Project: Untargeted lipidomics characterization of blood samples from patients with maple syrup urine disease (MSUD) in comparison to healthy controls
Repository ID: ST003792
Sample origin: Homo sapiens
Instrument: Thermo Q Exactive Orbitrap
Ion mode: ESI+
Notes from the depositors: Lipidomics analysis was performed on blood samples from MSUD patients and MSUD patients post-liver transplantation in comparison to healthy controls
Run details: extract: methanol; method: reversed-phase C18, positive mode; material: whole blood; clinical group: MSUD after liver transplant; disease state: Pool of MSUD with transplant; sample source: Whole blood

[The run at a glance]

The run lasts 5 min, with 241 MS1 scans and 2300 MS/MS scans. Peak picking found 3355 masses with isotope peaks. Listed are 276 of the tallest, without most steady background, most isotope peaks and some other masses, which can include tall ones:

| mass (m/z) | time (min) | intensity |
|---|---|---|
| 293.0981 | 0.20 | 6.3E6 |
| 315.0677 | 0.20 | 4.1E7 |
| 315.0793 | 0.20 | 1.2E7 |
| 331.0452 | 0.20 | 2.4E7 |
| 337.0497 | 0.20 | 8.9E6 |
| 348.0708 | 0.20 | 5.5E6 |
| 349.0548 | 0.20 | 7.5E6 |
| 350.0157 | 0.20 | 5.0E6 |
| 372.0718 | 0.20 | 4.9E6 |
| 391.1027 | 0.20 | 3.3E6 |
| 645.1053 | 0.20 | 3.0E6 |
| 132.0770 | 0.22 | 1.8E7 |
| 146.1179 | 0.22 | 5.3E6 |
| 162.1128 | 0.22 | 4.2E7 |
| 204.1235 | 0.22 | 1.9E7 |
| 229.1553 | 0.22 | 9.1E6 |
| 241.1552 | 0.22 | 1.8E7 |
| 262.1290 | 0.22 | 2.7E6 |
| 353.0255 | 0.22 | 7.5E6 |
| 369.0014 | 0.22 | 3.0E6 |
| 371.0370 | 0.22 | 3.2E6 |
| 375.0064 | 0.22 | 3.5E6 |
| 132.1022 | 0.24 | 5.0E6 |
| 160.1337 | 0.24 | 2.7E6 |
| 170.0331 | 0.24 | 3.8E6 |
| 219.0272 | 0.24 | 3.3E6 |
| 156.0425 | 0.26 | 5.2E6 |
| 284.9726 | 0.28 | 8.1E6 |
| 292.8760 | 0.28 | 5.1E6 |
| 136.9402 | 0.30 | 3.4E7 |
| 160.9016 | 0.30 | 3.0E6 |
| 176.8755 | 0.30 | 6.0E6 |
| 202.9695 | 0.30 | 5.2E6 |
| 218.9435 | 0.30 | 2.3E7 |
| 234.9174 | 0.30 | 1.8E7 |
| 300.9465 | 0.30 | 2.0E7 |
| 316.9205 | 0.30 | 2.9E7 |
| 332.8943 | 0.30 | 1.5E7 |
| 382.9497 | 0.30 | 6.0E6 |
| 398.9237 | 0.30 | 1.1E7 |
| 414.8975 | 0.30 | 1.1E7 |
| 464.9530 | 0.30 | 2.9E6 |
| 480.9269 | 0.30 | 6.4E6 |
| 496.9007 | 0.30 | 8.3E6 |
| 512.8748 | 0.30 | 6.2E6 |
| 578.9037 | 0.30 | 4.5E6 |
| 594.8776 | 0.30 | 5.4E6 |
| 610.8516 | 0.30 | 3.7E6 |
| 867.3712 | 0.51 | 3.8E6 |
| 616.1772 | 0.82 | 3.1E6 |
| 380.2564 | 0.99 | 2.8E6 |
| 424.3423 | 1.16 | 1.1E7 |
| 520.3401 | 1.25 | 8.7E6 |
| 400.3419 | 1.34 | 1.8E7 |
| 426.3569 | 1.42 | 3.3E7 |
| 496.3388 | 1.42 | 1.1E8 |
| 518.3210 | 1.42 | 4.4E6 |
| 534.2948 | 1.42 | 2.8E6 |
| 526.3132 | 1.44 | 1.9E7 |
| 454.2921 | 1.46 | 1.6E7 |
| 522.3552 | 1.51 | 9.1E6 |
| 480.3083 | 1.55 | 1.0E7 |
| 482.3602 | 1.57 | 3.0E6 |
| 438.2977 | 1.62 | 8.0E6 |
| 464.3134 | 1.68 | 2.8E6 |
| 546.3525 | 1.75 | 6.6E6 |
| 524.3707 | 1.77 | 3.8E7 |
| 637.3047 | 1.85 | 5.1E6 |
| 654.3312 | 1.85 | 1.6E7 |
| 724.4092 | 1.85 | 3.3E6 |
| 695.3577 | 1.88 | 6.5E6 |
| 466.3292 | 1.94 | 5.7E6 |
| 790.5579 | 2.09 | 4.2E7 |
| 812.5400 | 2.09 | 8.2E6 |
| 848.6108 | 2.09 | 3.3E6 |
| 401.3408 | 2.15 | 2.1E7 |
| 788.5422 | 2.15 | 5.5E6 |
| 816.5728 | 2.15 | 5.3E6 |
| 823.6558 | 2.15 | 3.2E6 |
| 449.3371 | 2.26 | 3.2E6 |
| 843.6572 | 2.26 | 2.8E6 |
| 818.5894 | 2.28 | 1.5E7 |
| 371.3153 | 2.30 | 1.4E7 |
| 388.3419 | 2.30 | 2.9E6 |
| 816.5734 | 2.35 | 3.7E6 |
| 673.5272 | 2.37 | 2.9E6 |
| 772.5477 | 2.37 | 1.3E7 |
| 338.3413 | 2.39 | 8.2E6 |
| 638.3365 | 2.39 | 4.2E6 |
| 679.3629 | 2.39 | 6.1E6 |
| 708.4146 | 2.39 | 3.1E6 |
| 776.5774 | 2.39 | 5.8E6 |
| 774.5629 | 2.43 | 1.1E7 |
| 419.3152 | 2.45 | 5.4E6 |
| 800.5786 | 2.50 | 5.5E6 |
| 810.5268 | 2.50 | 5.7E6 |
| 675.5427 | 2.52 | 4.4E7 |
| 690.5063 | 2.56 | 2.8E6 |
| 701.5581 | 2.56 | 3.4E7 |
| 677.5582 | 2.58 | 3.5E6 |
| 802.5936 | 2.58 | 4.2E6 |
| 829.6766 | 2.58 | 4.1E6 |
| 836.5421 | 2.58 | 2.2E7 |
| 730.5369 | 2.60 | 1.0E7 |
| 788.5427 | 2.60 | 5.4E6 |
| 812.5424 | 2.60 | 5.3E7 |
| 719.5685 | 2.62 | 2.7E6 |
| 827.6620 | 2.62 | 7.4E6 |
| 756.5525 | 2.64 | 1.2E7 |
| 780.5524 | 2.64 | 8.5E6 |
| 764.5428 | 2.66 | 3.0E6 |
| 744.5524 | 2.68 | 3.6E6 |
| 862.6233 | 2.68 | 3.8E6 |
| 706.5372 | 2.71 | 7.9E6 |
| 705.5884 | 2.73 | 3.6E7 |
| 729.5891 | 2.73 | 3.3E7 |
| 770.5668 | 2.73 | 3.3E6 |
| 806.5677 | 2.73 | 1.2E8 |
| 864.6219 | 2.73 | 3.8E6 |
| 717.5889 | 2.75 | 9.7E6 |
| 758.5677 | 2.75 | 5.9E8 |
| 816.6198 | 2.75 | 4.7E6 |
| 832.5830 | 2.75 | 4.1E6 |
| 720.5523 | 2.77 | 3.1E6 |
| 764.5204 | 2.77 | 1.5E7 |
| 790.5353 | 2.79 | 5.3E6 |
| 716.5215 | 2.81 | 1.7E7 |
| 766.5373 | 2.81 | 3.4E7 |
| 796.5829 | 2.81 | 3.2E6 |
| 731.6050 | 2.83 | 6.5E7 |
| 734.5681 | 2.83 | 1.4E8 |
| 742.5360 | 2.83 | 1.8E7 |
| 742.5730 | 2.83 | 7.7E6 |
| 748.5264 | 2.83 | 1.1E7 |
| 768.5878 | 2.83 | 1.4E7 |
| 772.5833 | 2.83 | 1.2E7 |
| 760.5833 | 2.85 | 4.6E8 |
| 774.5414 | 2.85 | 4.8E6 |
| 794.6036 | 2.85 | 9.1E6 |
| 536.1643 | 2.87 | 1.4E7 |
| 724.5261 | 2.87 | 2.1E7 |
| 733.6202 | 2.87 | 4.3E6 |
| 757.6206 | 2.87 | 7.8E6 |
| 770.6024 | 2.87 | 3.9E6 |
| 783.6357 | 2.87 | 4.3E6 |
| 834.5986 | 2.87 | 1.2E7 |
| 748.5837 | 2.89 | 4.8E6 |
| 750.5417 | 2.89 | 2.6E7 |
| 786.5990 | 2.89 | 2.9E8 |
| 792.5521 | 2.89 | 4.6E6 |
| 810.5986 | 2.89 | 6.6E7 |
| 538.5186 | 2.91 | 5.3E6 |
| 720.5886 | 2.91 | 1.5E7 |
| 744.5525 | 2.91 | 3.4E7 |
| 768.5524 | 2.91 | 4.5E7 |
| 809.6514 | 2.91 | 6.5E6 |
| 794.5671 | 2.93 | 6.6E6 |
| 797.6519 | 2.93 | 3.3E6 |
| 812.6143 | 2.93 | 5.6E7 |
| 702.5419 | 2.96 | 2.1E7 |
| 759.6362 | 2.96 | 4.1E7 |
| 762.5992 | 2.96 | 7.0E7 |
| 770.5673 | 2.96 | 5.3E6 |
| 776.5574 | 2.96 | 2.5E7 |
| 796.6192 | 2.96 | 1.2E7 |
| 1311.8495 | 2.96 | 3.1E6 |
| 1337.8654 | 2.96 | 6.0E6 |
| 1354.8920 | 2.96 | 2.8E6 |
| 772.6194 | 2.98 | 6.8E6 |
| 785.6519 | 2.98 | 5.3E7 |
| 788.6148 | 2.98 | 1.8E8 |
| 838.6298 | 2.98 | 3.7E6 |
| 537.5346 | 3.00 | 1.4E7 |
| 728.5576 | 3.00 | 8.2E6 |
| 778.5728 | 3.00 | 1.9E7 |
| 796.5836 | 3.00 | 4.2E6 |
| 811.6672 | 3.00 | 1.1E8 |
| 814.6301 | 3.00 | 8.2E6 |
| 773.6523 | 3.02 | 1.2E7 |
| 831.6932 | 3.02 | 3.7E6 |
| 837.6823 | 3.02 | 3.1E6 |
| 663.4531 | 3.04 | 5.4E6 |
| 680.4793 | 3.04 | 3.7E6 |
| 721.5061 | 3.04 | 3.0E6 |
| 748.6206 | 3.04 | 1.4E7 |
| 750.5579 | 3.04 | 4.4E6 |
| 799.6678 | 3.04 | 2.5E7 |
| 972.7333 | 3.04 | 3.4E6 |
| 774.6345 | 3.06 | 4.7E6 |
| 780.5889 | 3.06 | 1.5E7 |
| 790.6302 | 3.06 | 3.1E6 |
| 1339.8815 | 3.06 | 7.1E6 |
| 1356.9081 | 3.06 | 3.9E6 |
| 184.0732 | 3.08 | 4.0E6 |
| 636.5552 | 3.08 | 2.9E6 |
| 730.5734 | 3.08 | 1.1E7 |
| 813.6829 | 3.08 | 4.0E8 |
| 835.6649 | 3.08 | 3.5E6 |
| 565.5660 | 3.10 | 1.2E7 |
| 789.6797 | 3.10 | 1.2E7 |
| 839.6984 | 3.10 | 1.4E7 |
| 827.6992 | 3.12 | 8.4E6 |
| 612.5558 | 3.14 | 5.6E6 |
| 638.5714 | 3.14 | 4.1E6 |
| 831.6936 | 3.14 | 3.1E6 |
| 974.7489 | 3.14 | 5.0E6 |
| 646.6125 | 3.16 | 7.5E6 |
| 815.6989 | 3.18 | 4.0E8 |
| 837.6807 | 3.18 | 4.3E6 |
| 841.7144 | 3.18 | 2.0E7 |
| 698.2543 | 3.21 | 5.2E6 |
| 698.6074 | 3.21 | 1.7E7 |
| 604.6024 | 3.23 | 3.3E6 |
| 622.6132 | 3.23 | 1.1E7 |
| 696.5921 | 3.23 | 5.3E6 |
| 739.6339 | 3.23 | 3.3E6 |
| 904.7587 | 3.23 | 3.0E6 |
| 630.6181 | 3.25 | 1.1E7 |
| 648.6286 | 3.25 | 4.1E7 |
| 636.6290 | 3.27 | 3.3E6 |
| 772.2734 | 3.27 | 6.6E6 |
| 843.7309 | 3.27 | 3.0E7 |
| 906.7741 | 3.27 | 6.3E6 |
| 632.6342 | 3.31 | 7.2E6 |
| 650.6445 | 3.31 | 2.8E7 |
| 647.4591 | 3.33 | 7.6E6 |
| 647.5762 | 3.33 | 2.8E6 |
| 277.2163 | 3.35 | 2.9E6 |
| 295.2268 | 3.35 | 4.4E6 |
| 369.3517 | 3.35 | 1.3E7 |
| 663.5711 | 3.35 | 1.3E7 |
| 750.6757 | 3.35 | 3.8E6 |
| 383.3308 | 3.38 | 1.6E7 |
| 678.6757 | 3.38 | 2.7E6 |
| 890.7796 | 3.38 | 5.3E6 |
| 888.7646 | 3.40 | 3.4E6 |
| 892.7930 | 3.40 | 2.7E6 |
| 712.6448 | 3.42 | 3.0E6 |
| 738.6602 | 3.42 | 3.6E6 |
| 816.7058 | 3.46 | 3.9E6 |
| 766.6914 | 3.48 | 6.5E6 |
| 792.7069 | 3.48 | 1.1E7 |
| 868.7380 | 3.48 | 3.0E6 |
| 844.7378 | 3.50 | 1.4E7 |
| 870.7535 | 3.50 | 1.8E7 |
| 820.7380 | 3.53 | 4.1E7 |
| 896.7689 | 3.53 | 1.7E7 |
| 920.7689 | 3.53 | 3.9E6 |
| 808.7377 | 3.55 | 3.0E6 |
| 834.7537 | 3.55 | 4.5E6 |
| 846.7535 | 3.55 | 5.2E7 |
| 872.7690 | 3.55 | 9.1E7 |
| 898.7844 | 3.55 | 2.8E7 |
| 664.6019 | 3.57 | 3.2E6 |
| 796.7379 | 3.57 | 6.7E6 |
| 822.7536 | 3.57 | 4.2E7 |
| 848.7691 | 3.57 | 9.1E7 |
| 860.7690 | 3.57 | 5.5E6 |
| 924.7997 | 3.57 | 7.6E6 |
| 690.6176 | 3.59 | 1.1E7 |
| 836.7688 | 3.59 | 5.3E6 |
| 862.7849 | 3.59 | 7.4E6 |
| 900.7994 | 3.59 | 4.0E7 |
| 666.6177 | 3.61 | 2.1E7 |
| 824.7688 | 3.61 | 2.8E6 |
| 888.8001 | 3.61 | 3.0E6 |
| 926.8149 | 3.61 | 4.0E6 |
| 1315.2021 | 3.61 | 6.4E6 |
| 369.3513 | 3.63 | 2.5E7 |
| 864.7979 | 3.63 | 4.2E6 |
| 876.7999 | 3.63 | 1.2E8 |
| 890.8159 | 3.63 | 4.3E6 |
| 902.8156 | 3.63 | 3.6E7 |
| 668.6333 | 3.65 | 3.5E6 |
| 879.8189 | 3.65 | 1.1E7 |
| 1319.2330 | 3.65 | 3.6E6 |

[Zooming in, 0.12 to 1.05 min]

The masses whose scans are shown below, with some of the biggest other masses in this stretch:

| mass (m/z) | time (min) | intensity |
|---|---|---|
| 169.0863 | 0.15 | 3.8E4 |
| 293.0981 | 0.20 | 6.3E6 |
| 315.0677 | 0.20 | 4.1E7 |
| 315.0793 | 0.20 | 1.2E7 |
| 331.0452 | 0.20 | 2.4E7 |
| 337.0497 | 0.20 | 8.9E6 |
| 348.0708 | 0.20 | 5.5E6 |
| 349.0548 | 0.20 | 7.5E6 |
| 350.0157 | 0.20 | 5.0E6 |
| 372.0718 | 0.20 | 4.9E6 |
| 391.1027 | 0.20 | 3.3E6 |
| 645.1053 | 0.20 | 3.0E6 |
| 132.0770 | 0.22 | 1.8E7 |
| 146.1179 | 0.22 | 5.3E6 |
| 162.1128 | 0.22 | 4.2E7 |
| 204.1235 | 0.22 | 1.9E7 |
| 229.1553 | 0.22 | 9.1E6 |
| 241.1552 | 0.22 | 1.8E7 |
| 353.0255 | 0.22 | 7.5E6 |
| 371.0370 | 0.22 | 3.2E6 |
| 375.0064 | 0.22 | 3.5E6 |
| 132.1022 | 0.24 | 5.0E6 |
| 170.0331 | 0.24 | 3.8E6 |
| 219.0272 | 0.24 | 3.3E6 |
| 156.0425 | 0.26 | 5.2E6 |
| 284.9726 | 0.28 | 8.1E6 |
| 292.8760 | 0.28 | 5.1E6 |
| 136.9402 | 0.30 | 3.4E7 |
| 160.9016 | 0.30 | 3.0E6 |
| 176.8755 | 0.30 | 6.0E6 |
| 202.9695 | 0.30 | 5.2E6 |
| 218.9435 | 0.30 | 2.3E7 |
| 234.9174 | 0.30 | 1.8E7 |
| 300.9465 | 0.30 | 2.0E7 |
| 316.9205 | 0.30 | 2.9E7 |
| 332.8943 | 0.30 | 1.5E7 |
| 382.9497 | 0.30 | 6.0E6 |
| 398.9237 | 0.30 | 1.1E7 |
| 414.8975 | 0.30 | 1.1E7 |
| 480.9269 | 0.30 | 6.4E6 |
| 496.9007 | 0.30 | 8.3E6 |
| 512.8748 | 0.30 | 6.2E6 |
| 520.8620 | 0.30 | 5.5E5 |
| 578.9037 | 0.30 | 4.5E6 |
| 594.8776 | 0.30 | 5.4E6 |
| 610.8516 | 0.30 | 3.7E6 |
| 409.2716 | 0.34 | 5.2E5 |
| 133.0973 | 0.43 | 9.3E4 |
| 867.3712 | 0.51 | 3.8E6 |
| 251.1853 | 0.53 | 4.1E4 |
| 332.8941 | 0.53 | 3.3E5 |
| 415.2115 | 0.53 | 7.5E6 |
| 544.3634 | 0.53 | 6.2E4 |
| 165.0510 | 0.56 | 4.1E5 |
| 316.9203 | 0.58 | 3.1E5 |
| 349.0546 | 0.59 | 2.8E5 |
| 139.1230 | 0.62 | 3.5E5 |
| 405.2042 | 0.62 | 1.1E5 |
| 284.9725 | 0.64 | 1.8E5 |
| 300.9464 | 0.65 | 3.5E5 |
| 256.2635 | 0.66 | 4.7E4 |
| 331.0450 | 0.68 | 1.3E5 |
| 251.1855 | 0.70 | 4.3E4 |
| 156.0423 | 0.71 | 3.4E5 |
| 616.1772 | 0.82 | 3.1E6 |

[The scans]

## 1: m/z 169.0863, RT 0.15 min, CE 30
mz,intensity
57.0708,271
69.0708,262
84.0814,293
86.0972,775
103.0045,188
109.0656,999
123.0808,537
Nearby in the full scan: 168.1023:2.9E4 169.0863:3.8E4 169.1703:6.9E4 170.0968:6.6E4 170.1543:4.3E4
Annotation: Mass differences fit CH2O2 to 123.0808, C2H4O2 to 109.0656. Small ions: 109.0656 C7H9O+, 69.0708 C5H9+, 57.0708 C4H9+. The spectrum may be mixed.

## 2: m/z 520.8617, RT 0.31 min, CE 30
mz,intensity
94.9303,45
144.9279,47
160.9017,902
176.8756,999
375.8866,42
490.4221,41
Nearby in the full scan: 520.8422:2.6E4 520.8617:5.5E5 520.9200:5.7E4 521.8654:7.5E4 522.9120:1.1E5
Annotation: Reads as inorganic or metal-containing ion. Confidence 0.65.

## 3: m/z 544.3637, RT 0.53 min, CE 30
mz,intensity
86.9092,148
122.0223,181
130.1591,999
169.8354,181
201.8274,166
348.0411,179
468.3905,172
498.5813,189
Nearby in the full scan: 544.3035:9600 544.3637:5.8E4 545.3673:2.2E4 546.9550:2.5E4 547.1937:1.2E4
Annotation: Tentative formulas, best first: C32H50NO6+, score 0.21. Small ions: 130.1591 C8H20N+.

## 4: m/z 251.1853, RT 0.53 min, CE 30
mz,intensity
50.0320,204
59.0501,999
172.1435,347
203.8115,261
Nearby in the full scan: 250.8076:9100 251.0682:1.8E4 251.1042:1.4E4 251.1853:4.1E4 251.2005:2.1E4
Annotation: [M+H]+ of C12H26O5; best candidate, uncertain: Tetrapropylene glycol, CC(O)COC(C)COC(C)COC(C)CO. Confidence 0.63. Class: Organooxygen compounds. A better scan would help confirm this. The spectrum may be mixed.
Peaks:
  59.0501 = C3H7O+
Chance of each structure for C12H26O5 [M+H]+:
  0.63 Tetrapropylene glycol, CC(O)COC(C)COC(C)COC(C)CO
  0.03 CC(O)COC(C)COCC(C)OCC(C)O
  0.34 something else

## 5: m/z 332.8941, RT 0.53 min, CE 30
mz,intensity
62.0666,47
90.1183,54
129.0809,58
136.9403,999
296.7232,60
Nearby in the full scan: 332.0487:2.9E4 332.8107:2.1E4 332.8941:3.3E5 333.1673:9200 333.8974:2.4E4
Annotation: Reads as inorganic or metal-containing ion. Confidence 0.65.

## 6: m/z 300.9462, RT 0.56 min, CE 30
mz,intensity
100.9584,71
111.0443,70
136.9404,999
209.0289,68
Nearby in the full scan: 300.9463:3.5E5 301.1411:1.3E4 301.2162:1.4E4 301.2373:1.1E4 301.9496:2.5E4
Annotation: Reads as inorganic or metal-containing ion. Confidence 0.65.

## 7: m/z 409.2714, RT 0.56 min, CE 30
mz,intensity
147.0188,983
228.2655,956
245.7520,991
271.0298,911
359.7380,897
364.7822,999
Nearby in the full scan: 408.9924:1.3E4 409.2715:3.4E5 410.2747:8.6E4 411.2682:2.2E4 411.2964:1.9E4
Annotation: Best ion formula, uncertain: C22H42KO4+. This ion alone may not settle the call. Some main peaks are unassigned, so the spectrum may be mixed.

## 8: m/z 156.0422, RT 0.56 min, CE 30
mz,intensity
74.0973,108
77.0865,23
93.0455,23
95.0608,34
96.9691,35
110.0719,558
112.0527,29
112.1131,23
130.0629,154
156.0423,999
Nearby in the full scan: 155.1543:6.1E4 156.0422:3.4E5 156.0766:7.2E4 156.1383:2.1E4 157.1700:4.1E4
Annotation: No confident match or formula.

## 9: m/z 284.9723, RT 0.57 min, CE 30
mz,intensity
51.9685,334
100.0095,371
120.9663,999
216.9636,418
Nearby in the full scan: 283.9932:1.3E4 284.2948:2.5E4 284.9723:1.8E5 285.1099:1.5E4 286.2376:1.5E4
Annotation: Reads as inorganic or metal-containing ion. Confidence 0.65.

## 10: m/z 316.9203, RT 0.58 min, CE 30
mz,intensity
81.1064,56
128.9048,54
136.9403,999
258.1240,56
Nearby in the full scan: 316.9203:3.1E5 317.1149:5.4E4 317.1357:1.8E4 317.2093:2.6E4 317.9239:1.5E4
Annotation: Reads as inorganic or metal-containing ion. Confidence 0.65.

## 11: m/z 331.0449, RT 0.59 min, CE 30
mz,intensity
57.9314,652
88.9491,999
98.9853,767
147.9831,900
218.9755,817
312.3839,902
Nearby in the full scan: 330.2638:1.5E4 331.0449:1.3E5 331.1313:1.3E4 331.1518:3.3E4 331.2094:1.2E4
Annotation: Reads as inorganic or metal-containing ion. Confidence 0.65.

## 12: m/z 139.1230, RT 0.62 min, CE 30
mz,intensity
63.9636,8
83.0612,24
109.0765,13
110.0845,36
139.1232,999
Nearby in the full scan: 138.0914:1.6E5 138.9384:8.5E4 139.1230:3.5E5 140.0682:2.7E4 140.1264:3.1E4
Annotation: Ion C8H15N2+, likely [M+H]+ of C8H14N2; structure open. Confidence 0.81.
Peaks:
  83.0612 = C4H7N2+ loss of C4H8
  109.0765 = C6H9N2+ loss of C2H6
  139.1232 = C8H15N2+ precursor

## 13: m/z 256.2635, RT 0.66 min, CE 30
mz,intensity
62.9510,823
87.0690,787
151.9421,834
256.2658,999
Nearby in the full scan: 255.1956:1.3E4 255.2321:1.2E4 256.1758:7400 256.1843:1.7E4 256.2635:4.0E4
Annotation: Best ion formula, uncertain: C16H34NO+. The spectrum may be mixed.

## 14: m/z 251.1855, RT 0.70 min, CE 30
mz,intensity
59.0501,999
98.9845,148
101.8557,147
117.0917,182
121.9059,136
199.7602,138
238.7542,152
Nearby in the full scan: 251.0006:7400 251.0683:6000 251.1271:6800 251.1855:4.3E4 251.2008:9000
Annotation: Best ion formula, uncertain: C12H27O5+. A better scan would help confirm this. Confidence 0.86. The spectrum may be mixed.
Peaks:
  59.0501 = C3H7O+
  117.0917 = C6H13O2+
Chance of each structure for C12H26O5 [M+H]+:
  0.34 Tetrapropylene glycol, CC(O)COC(C)COC(C)COC(C)CO
  0.05 CC(O)COC(C)COCC(C)OCC(C)O
  0.61 something else

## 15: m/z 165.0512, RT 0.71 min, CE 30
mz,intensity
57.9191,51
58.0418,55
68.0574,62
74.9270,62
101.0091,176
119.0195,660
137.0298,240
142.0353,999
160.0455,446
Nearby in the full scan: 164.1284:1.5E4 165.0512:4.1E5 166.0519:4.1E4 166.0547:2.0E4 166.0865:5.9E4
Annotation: Likely magnesium adduct ion: MgC6H9N2O2+. Confidence 0.76.

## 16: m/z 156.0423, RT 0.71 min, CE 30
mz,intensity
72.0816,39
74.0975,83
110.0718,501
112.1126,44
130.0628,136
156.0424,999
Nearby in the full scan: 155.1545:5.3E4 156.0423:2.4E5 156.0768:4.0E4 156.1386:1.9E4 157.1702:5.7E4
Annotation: Small ions: 72.0816 C4H10N+.

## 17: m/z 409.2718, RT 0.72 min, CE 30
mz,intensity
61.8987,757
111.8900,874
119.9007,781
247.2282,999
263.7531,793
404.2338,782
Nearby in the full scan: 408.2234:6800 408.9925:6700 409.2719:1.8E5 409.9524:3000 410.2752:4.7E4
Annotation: Ion formula C22H42KO4+; adduct and structure open. This ion alone may not settle the call. Some main peaks are unassigned, so the spectrum may be mixed.

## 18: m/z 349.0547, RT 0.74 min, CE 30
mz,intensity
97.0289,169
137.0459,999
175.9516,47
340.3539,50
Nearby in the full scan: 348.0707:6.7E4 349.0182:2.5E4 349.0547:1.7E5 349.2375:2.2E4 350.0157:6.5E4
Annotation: Likely Inosine-5'-monophosphate, O=c1nc[nH]c2c1ncn2C1OC(COP(=O)(O)O)C(O)C1O (C10H13N4O8P, [M+H]+). Confidence 0.88. Class: Purine nucleotides.
Peaks:
  97.0289 = C5H5O2+
Chance of each structure for C10H13N4O8P [M+H]+:
  0.88 Inosine-5'-monophosphate, O=c1nc[nH]c2c1ncn2C1OC(COP(=O)(O)O)C(O)C1O
  0.12 something else

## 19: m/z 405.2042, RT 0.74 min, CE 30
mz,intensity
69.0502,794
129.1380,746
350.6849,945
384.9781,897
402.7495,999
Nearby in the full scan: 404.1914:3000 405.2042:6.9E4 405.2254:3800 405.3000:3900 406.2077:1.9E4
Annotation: Best ion formula, uncertain: C21H34KO5+. This ion alone may not settle the call. Some main peaks are unassigned, so the spectrum may be mixed.

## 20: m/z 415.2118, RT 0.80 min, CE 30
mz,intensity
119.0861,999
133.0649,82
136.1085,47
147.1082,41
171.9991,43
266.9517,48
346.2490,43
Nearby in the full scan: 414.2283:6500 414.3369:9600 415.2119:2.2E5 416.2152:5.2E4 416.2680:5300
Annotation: Best ion formula, uncertain: C24H31O6+. Confidence 0.50.
Peaks:
  119.0861 = C9H11+
  133.0649 = C9H9O+
Chance of each structure for C24H30O6 [M+H]+:
  0.17 Dimethyldibenzylidene sorbitol, Cc1ccc(C2OC3COC(c4ccc(C)c(C)c4)OC3C(C(O)CO)O2)cc1C
  0.07 CCc1ccc(C2OC3COC(c4ccc(CC)cc4)OC3C(C(O)CO)O2)cc1
  0.76 something else

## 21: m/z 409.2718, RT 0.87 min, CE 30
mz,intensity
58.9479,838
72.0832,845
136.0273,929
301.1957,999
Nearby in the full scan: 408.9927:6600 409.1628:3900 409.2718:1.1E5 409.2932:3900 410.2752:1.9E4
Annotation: Best ion formula, uncertain: C22H42KO4+. This ion alone may not settle the call. Some main peaks are unassigned, so the spectrum may be mixed.

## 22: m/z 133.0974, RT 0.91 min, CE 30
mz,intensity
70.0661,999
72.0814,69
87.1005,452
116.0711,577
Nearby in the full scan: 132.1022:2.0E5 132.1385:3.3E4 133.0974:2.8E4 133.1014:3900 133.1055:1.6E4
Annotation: Likely Ornithine, NCCCC(N)C(=O)O (C5H12N2O2, [M+H]+). Confidence 0.80. The spectrum may be mixed.
Peaks:
  70.0661 = C4H8N+ loss of CH5NO2
  72.0814 = C4H10N+ loss of CH3NO2
  116.0711 = C5H10NO2+ loss of NH3
Chance of each structure for C5H12N2O2 [M+H]+:
  0.80 Ornithine, NCCCC(N)C(=O)O
  0.20 something else

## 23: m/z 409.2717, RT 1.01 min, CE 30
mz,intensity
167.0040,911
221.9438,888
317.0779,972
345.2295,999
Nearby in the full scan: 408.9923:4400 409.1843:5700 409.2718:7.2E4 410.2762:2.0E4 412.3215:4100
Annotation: Ion formula C22H42KO4+; adduct and structure open. This ion alone may not settle the call. Some main peaks are unassigned, so the spectrum may be mixed.

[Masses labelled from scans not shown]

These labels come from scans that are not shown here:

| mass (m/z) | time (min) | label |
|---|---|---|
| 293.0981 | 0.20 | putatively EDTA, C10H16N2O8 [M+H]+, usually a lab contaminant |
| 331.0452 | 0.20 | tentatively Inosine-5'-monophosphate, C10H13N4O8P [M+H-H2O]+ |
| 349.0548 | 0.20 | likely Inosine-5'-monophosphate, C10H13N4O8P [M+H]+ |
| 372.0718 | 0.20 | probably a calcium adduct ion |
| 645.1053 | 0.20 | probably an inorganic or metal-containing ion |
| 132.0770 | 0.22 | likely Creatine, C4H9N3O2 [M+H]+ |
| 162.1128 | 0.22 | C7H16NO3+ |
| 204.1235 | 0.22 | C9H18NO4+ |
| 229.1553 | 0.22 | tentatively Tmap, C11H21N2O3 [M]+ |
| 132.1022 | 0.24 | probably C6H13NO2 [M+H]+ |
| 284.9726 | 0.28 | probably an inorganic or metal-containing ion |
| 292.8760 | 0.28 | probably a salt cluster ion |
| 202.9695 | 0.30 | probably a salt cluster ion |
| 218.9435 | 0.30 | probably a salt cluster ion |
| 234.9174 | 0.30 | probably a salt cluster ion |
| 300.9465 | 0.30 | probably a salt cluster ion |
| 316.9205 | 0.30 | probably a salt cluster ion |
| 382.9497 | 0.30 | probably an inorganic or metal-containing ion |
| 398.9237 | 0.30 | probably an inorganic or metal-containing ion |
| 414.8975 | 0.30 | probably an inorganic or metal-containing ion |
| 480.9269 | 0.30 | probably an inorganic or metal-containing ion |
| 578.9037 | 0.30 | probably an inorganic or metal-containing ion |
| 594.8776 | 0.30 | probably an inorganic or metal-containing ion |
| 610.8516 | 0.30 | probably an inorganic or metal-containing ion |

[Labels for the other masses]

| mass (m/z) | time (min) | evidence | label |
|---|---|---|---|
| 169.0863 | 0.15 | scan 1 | not assigned |
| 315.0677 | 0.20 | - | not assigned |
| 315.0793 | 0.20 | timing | probably [M+Na]+ of the molecule that gives 293.0981 (putatively EDTA), usually a lab contaminant |
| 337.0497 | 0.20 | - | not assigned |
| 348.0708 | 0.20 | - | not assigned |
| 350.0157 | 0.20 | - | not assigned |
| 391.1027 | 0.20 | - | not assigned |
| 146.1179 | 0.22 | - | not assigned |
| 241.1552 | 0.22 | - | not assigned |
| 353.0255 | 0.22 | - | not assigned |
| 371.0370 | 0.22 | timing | probably [M+Na]+ of the molecule that gives 349.0548 (likely Inosine-5'-monophosphate) |
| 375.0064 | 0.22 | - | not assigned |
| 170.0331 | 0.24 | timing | probably [M+K]+ of the molecule that gives 132.0770 (likely Creatine) |
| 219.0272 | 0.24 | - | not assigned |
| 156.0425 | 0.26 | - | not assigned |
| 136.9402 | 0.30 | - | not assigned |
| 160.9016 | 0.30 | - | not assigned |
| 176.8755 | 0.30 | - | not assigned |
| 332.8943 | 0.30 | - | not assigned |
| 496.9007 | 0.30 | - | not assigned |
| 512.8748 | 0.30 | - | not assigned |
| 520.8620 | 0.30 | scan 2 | probably an inorganic or metal-containing ion |
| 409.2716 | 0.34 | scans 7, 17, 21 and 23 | tentatively C22H42KO4+ (the spectrum may be mixed) |
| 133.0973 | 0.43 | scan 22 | likely Ornithine, C5H12N2O2 [M+H]+ (the spectrum may be mixed) |
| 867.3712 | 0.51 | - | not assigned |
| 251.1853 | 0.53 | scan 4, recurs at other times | tentatively Tetrapropylene glycol, C12H26O5 [M+H]+ (the spectrum may be mixed), usually a lab contaminant (perhaps background, or a peak's tail) |
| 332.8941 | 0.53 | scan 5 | probably an inorganic or metal-containing ion |
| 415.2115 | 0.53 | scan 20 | tentatively C24H31O6+ |
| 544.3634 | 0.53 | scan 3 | not assigned |
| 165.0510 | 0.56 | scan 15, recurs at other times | probably a magnesium adduct ion (perhaps background, or a peak's tail) |
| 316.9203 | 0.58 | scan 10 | probably an inorganic or metal-containing ion |
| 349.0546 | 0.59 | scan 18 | likely Inosine-5'-monophosphate, C10H13N4O8P [M+H]+ |
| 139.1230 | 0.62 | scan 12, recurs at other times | probably C8H14N2 [M+H]+ (perhaps background, or a peak's tail) |
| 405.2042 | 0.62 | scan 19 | tentatively C21H34KO5+ (the spectrum may be mixed) |
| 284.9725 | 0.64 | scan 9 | probably an inorganic or metal-containing ion |
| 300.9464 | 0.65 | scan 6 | probably an inorganic or metal-containing ion |
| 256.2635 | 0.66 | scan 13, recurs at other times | tentatively C16H34NO+ (the spectrum may be mixed) (perhaps background, or a peak's tail) |
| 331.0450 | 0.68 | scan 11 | probably an inorganic or metal-containing ion |
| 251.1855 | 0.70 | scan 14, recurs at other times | tentatively C12H27O5+ (the spectrum may be mixed) (perhaps background, or a peak's tail) |
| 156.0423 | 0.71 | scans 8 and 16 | not assigned |
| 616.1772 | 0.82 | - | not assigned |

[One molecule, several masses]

- At 0.20 min, 2 masses probably come from one molecule, likely Inosine-5'-monophosphate (C10H13N4O8P): 349.0548 [M+H]+ and 371.0370 [M+Na]+.
- At 0.20 min, 2 masses probably come from one molecule, putatively EDTA (C10H16N2O8), usually a lab contaminant: 293.0981 [M+H]+ and 315.0793 [M+Na]+.
- At 0.22 min, 2 masses probably come from one molecule, likely Creatine (C4H9N3O2): 132.0770 [M+H]+ and 170.0331 [M+K]+.